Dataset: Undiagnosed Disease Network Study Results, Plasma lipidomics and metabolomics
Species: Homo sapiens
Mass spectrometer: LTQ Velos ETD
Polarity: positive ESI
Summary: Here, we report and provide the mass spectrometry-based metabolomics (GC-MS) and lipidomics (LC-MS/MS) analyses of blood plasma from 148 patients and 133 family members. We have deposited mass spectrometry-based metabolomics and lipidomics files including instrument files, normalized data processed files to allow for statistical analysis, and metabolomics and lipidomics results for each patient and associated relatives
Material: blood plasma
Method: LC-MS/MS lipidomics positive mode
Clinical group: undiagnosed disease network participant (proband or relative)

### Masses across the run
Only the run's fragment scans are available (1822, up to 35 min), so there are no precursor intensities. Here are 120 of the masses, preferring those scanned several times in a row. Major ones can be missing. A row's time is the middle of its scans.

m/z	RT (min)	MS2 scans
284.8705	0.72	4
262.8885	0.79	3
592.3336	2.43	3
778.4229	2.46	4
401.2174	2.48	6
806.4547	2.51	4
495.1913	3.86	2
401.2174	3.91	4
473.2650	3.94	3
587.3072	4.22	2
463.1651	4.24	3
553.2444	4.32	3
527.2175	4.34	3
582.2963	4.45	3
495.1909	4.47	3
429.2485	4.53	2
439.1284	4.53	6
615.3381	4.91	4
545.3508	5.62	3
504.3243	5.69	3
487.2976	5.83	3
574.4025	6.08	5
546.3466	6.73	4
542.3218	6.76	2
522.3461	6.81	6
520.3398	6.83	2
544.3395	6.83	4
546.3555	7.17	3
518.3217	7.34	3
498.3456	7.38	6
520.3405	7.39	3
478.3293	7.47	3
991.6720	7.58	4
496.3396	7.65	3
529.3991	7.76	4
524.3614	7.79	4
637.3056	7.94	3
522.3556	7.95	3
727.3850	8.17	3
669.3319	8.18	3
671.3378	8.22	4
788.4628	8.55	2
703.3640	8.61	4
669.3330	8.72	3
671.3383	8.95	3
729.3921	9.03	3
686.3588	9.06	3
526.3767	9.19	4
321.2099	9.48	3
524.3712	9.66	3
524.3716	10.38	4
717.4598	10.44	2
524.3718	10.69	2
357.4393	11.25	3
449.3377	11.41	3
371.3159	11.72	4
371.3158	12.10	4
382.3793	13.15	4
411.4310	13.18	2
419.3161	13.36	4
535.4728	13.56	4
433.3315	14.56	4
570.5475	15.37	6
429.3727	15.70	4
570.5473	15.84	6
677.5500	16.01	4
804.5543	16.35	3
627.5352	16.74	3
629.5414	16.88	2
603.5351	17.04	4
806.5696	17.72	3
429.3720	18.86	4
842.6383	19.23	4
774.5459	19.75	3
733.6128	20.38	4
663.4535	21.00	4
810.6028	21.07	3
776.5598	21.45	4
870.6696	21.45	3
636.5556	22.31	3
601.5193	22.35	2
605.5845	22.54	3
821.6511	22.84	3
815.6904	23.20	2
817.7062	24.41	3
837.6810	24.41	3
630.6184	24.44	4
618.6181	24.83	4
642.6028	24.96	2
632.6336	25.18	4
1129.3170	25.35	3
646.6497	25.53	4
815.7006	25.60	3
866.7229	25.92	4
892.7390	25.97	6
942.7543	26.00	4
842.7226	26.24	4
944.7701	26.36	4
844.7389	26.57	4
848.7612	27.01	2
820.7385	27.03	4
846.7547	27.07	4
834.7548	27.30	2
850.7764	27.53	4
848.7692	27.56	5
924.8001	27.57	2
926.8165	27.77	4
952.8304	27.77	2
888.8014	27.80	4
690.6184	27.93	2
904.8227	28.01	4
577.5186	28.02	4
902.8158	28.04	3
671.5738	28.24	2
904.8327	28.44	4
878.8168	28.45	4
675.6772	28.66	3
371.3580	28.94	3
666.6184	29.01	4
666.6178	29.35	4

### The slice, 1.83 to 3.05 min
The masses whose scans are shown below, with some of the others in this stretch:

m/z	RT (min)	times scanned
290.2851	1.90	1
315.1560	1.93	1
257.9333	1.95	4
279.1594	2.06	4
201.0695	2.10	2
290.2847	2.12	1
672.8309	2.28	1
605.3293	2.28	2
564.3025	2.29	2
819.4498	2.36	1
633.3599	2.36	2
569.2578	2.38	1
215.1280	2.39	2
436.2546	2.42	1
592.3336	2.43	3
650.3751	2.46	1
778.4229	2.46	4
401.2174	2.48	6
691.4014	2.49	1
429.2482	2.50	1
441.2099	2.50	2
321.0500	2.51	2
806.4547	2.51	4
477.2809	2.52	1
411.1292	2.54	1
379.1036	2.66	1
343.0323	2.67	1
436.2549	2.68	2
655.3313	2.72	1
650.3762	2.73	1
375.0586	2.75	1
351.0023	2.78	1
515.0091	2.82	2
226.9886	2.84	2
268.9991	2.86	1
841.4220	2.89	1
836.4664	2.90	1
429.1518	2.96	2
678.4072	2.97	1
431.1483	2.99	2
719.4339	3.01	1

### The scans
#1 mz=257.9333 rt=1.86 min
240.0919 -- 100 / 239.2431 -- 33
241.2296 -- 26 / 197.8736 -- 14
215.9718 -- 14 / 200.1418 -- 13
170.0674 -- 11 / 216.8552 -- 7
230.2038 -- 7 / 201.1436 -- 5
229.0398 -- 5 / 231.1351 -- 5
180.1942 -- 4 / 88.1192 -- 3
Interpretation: Likely inorganic or metal-containing ion. A better scan would help confirm this. Confidence 0.78.

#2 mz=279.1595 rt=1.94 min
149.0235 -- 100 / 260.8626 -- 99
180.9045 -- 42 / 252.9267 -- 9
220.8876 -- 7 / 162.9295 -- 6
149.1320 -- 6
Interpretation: Ion C16H23O4+, likely [M+H]+ of C16H22O4; structure open.

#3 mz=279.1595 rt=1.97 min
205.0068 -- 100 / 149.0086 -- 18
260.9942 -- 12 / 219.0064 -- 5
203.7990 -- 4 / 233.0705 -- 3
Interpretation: Best ion formula, uncertain: C16H23O4+. A better scan would help confirm this. Some main peaks are unassigned, so the spectrum may be mixed.

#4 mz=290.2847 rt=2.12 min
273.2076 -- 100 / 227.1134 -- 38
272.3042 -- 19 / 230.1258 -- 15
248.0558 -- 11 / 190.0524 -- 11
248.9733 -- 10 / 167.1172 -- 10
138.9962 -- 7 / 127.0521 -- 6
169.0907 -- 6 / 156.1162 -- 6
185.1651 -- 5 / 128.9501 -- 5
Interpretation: Best ion formula, uncertain: C20H36N+. A better scan would help confirm this. Some main peaks are unassigned, so the spectrum may be mixed.

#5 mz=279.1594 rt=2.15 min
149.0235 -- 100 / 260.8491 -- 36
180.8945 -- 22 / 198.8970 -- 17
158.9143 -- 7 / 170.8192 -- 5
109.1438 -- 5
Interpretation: Ion C16H23O4+, likely [M+H]+ of C16H22O4; structure open. Confidence 0.82. Likely class: Benzene and substituted derivatives.
Annotated peaks: 149.0235: C8H5O3+
Chance of each structure for C16H22O4 [M+H]+: 0.17 Octyl hydrogen phthalate, CCCCCCCCOC(=O)c1ccccc1C(=O)O | 0.05 Dibutyl phthalate, CCCCOC(=O)c1ccccc1C(=O)OCCCC | 0.04 Diisobutyl phthalate, CC(C)COC(=O)c1ccccc1C(=O)OCC(C)C | 0.74 not listed

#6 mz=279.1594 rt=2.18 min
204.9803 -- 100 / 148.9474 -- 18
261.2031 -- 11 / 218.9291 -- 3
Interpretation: Best ion formula, uncertain: C16H23O4+. A better scan would help confirm this. Some main peaks are unassigned, so the spectrum may be mixed.

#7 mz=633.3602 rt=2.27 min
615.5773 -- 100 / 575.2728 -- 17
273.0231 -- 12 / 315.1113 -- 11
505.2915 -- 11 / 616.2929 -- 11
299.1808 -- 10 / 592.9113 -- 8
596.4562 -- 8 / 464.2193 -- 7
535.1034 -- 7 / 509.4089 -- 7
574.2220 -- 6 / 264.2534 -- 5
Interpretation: Ion formula C30H53N2O12+; adduct and structure open. This ion alone may not settle the call. Some main peaks are unassigned, so the spectrum may be mixed.

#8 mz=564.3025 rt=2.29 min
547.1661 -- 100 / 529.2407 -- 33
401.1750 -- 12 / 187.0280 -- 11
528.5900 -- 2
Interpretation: Ion formula C26H46NO12+; adduct and structure open. A better scan would help confirm this. Some main peaks are unassigned, so the spectrum may be mixed.

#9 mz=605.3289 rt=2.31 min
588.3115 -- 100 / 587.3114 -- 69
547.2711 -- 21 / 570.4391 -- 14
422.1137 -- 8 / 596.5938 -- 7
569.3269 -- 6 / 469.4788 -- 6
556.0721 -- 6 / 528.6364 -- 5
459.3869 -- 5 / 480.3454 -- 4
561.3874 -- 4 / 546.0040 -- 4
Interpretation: Ion formula C28H49N2O12+; adduct and structure open. This ion alone may not settle the call. Some main peaks are unassigned, so the spectrum may be mixed.

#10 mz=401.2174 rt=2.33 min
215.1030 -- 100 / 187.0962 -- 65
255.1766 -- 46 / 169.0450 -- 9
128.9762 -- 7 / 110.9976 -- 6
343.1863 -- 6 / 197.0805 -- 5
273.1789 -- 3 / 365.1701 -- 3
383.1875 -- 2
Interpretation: Ion formula C20H33O8+; adduct and structure open. A better scan would help confirm this.

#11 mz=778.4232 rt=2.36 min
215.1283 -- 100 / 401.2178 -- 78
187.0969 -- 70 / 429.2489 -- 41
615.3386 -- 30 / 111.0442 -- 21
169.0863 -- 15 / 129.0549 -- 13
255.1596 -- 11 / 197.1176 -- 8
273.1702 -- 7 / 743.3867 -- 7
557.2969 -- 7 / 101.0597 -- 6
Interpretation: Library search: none. Formula: undetermined. Fragments with one fitting formula: 129.0549 C6H9O3+, 111.0442 C6H7O2+, 101.0597 C5H9O2+.

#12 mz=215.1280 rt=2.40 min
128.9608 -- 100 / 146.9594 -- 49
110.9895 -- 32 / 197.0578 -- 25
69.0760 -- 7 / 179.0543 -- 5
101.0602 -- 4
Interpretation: Ion formula C11H19O4+; adduct and structure open. A better scan would help confirm this. Some main peaks are unassigned, so the spectrum may be mixed.

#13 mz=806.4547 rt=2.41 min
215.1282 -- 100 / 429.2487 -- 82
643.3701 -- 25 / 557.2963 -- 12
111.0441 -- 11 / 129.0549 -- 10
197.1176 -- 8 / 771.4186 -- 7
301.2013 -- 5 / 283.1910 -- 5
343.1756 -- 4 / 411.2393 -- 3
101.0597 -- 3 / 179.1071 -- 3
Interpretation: Ion C39H68NO16+, likely [M+NH4]+ of C39H64O16; structure open. Confidence 0.81.
Annotated peaks: 771.4186: C39H63O15+ (loss of H2O + NH3) | 643.3701: C33H55O12+ | 557.2963: C28H45O11+ | 429.2487: C22H37O8+ | 301.2013: C16H29O5+ | 283.1910: C16H27O4+ | 215.1282: C11H19O4+ | 197.1176: C11H17O3+ | 129.0549: C6H9O3+ | 111.0441: C6H7O2+

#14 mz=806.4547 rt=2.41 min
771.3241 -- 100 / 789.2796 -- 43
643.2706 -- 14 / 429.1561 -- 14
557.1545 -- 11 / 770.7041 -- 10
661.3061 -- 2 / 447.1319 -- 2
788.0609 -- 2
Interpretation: Best ion formula, uncertain: C39H68NO16+. A better scan would help confirm this. Some main peaks are unassigned, so the spectrum may be mixed.

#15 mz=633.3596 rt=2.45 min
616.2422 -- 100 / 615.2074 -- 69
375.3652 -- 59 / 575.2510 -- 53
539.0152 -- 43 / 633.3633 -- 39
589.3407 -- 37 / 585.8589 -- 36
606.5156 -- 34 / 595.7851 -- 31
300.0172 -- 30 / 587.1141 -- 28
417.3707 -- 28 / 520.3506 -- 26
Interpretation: Ion formula C30H53N2O12+; adduct and structure open. This ion alone may not settle the call. Some main peaks are unassigned, so the spectrum may be mixed.

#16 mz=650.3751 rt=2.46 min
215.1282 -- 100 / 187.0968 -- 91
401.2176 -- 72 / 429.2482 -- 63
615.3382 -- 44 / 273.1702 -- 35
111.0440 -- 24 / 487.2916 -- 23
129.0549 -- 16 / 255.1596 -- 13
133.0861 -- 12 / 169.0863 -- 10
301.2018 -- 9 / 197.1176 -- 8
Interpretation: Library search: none. Tentative formulas, best first: C31H56NO13+, score 0.72. If right, neutral C31H52O13, [M+NH4]+. Under C31H56NO13+: assigned ions: 615.3382 C31H51O12+, 487.2916 C25H43O9+, 429.2482 C22H37O8+, 401.2176 C20H33O8+, 301.2018 C16H29O5+, 273.1702 C14H25O5+, 255.1596 C14H23O4+, 215.1282 C11H19O4+, 197.1176 C11H17O3+, 187.0968 C9H15O4+, 169.0863 C9H13O3+, 133.0861 C6H13O3+, 129.0549 C6H9O3+, 111.0440 C6H7O2+. Mass differences fit H2O + NH3 to 615.3382.

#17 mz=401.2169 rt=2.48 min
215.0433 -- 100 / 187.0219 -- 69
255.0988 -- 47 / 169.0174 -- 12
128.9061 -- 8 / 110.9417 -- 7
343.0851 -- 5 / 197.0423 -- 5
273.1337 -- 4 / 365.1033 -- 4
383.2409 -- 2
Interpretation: Ion formula C20H33O8+; adduct and structure open. A better scan would help confirm this. Some main peaks are unassigned, so the spectrum may be mixed.

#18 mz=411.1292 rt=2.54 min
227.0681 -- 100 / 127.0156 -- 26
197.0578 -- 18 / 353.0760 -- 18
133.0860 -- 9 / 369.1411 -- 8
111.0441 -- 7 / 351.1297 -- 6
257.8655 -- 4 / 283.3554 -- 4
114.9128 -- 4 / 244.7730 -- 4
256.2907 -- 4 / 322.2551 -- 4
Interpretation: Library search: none. Formula: undetermined. Fragments with one fitting formula: 133.0860 C6H13O3+, 111.0441 C6H7O2+.

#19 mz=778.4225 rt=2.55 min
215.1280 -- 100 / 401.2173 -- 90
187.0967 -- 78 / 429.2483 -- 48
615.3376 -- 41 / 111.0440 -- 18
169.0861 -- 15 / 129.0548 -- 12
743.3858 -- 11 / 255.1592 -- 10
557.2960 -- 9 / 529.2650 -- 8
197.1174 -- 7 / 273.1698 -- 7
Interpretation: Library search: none. Formula: undetermined. Mass differences fit H2O + NH3 to 743.3858. Fragments with one fitting formula: 129.0548 C6H9O3+, 111.0440 C6H7O2+.

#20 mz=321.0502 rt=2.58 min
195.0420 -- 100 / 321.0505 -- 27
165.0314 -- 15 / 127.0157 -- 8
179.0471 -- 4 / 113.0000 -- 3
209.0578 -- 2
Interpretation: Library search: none. Tentative formulas, best first: C8H19O9P2+, score 0.78; C14H15ClNaO5+, score 0.14. If right, neutral C8H18O9P2, [M+H]+. Under C8H19O9P2+: peaks explained: 195.0420 C6H12O5P+, 165.0314 C5H10O4P+, 127.0157 C2H8O4P+.

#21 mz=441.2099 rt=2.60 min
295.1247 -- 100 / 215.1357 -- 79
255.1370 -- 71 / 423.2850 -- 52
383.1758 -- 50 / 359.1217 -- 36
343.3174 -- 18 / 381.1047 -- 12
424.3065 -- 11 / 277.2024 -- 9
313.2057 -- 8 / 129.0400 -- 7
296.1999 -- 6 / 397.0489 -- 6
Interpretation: Best ion formula, uncertain: C20H34NaO9+. A better scan would help confirm this.

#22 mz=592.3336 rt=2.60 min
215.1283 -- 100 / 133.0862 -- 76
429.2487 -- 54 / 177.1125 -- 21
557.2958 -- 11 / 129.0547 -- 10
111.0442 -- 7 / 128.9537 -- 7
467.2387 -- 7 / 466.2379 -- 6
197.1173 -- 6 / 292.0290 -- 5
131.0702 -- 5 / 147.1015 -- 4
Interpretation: Ion C28H50NO12+, likely [M+NH4]+ of C28H46O12; structure open. A better scan would help confirm this. Confidence 0.87.
Annotated peaks: 557.2958: C28H45O11+ (loss of H2O + NH3) | 429.2487: C22H37O8+ | 292.0290: C9H10NO10+ | 215.1283: C11H19O4+ | 197.1173: C11H17O3+ | 177.1125: C8H17O4+ | 147.1015: C7H15O3+ | 133.0862: C6H13O3+ | 131.0702: C6H11O3+ | 129.0547: C6H9O3+ | 111.0442: C6H7O2+
Chance of each structure for C28H46O12 [M+NH4]+: 0.18 CC(C)(COC(=O)CCCCC(=O)O)COC(=O)CCCCC(=O)OCC(C)(C)COC(=O)CCCCC(=O)O (in silico) | 0.82 not listed

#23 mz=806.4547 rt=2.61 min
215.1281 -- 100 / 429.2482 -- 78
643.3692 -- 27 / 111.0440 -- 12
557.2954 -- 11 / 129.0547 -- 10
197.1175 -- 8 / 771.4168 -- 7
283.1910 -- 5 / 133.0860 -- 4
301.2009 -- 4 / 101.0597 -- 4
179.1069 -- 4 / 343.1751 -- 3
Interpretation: Ion C39H68NO16+, likely [M+NH4]+ of C39H64O16; structure open. Confidence 0.81.
Annotated peaks: 771.4168: C39H63O15+ (loss of H2O + NH3) | 643.3692: C33H55O12+ | 557.2954: C28H45O11+ | 429.2482: C22H37O8+ | 301.2009: C16H29O5+ | 283.1910: C16H27O4+ | 215.1281: C11H19O4+ | 197.1175: C11H17O3+ | 133.0860: C6H13O3+ | 129.0547: C6H9O3+ | 111.0440: C6H7O2+

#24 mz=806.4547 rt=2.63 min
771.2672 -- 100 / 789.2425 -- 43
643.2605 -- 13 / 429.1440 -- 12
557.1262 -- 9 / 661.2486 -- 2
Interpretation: Best ion formula, uncertain: C39H68NO16+. A better scan would help confirm this. Some main peaks are unassigned, so the spectrum may be mixed.

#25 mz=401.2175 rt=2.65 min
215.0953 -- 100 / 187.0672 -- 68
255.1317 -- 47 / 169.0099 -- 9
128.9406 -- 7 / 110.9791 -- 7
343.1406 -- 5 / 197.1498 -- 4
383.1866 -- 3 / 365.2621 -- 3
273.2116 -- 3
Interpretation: Ion formula C20H33O8+; adduct and structure open. A better scan would help confirm this. Some main peaks are unassigned, so the spectrum may be mixed.

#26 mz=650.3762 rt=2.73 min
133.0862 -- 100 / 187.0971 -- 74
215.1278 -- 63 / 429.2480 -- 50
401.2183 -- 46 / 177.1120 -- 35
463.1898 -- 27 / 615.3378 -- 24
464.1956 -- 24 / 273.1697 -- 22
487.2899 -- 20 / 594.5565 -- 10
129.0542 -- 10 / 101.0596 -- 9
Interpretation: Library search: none. Formula: undetermined. Mass differences fit H2O + NH3 to 615.3378. Fragments with one fitting formula: 133.0862 C6H13O3+, 101.0596 C5H9O2+. Commonly read as 133.0862 (polyethylene glycol unit), though other structures fit.

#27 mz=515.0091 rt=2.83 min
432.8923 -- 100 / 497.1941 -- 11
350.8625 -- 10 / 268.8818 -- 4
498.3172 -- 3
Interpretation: Likely inorganic or metal-containing ion. Confidence 0.65.

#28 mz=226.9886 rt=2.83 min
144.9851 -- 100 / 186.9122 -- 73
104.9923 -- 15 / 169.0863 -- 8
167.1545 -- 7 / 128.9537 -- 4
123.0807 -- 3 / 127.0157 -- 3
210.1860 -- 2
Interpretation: Likely inorganic or metal-containing ion. Confidence 0.80.

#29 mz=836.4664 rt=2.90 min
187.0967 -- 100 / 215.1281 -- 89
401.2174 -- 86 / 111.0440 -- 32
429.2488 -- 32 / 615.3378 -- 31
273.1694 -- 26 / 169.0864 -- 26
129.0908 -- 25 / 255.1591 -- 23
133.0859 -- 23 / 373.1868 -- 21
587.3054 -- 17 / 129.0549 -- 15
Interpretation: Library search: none. Formula: undetermined. Fragments with one fitting formula: 169.0864 C9H13O3+, 133.0859 C6H13O3+, 129.0549 C6H9O3+, 111.0440 C6H7O2+. Commonly read as 133.0859 (polyethylene glycol unit), though other structures fit.

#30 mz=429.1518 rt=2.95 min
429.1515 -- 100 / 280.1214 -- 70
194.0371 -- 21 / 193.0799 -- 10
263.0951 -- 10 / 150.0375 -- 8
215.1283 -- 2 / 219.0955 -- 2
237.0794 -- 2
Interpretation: [M+H]+ of C22H25ClN4OS; best candidate, uncertain: CSc1ccccc1C(=N)N1CCN(CCc2cc3c(cc2Cl)NC(=O)C3)CC1. Confidence 0.53.
Annotated peaks: 429.1515: C22H26ClN4OS+ (precursor) | 280.1214: C14H19ClN3O+ | 263.0951: C14H16ClN2O+ | 194.0371: C10H9ClNO+ | 193.0799: C10H13N2S+ | 150.0375: C8H8NS+
Chance of each structure for C22H25ClN4OS [M+H]+: 0.53 CSc1ccccc1C(=N)N1CCN(CCc2cc3c(cc2Cl)NC(=O)C3)CC1 | 0.04 N=C(c1ccccc1CS)N1CCN(CCc2cc3c(cc2Cl)NC(=O)C3)CC1 | 0.03 CC(=NSc1ccccc1)N1CCN(CCc2cc3c(cc2Cl)NC(=O)C3)CC1 | 0.40 not listed

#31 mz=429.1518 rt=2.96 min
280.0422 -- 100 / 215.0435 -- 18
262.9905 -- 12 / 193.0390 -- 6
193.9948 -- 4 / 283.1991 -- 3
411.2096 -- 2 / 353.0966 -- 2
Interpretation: Best ion formula, uncertain: C22H26ClN4OS+. A better scan would help confirm this.

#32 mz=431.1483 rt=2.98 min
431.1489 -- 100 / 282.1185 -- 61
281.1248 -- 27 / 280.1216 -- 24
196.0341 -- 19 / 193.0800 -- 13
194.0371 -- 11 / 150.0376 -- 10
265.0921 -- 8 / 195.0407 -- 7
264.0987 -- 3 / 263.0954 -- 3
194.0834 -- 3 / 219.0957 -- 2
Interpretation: Best ion formula, uncertain: C22H26ClN4OS+. The selected precursor is its M+2 isotope peak. Confidence 0.68.

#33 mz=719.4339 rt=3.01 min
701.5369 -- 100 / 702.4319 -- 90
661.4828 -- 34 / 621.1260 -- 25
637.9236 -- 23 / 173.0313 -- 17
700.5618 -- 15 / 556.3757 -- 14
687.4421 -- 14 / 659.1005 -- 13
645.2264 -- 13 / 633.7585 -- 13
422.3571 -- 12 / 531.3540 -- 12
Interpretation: Best ion formula, uncertain: C35H63N2O13+. This ion alone may not settle the call. Some main peaks are unassigned, so the spectrum may be mixed.

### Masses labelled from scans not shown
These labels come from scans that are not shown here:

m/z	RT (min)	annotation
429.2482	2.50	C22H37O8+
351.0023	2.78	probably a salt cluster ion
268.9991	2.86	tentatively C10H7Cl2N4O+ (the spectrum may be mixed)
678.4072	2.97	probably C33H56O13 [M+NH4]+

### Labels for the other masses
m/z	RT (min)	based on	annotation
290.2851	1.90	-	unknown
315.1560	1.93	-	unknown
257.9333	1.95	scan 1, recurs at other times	probably an inorganic or metal-containing ion (perhaps background, or a peak's tail)
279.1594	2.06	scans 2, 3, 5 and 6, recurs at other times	probably C16H22O4 [M+H]+ (perhaps background, or a peak's tail)
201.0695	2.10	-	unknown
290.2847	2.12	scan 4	tentatively C20H36N+ (the spectrum may be mixed)
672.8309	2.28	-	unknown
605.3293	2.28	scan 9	probably C28H49N2O12+ (the spectrum may be mixed)
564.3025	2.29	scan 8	probably C26H46NO12+ (the spectrum may be mixed)
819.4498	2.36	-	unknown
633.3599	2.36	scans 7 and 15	probably C30H53N2O12+ (the spectrum may be mixed)
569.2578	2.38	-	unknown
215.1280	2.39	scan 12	probably C11H19O4+ (the spectrum may be mixed)
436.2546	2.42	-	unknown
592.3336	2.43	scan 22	probably C28H46O12 [M+NH4]+
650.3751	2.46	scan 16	unknown
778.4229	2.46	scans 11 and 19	unknown
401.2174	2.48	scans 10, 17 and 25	probably C20H33O8+
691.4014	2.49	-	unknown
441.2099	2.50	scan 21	tentatively C20H34NaO9+
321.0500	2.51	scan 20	unknown
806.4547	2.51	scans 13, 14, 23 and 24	probably C39H64O16 [M+NH4]+
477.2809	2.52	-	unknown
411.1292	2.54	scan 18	unknown
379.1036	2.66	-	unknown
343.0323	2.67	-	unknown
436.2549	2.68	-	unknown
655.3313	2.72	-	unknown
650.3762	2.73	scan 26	unknown
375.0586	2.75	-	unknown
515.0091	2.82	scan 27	probably an inorganic or metal-containing ion
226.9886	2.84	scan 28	probably an inorganic or metal-containing ion
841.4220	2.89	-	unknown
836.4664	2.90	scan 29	unknown
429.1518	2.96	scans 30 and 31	tentatively CSc1ccccc1C(=N)N1CCN(CCc2cc3c(cc2Cl)NC(=O)C3)CC1, C22H25ClN4OS [M+H]+
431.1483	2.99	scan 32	perhaps an isotope peak of C22H26ClN4OS+
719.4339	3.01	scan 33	tentatively C35H63N2O13+ (the spectrum may be mixed)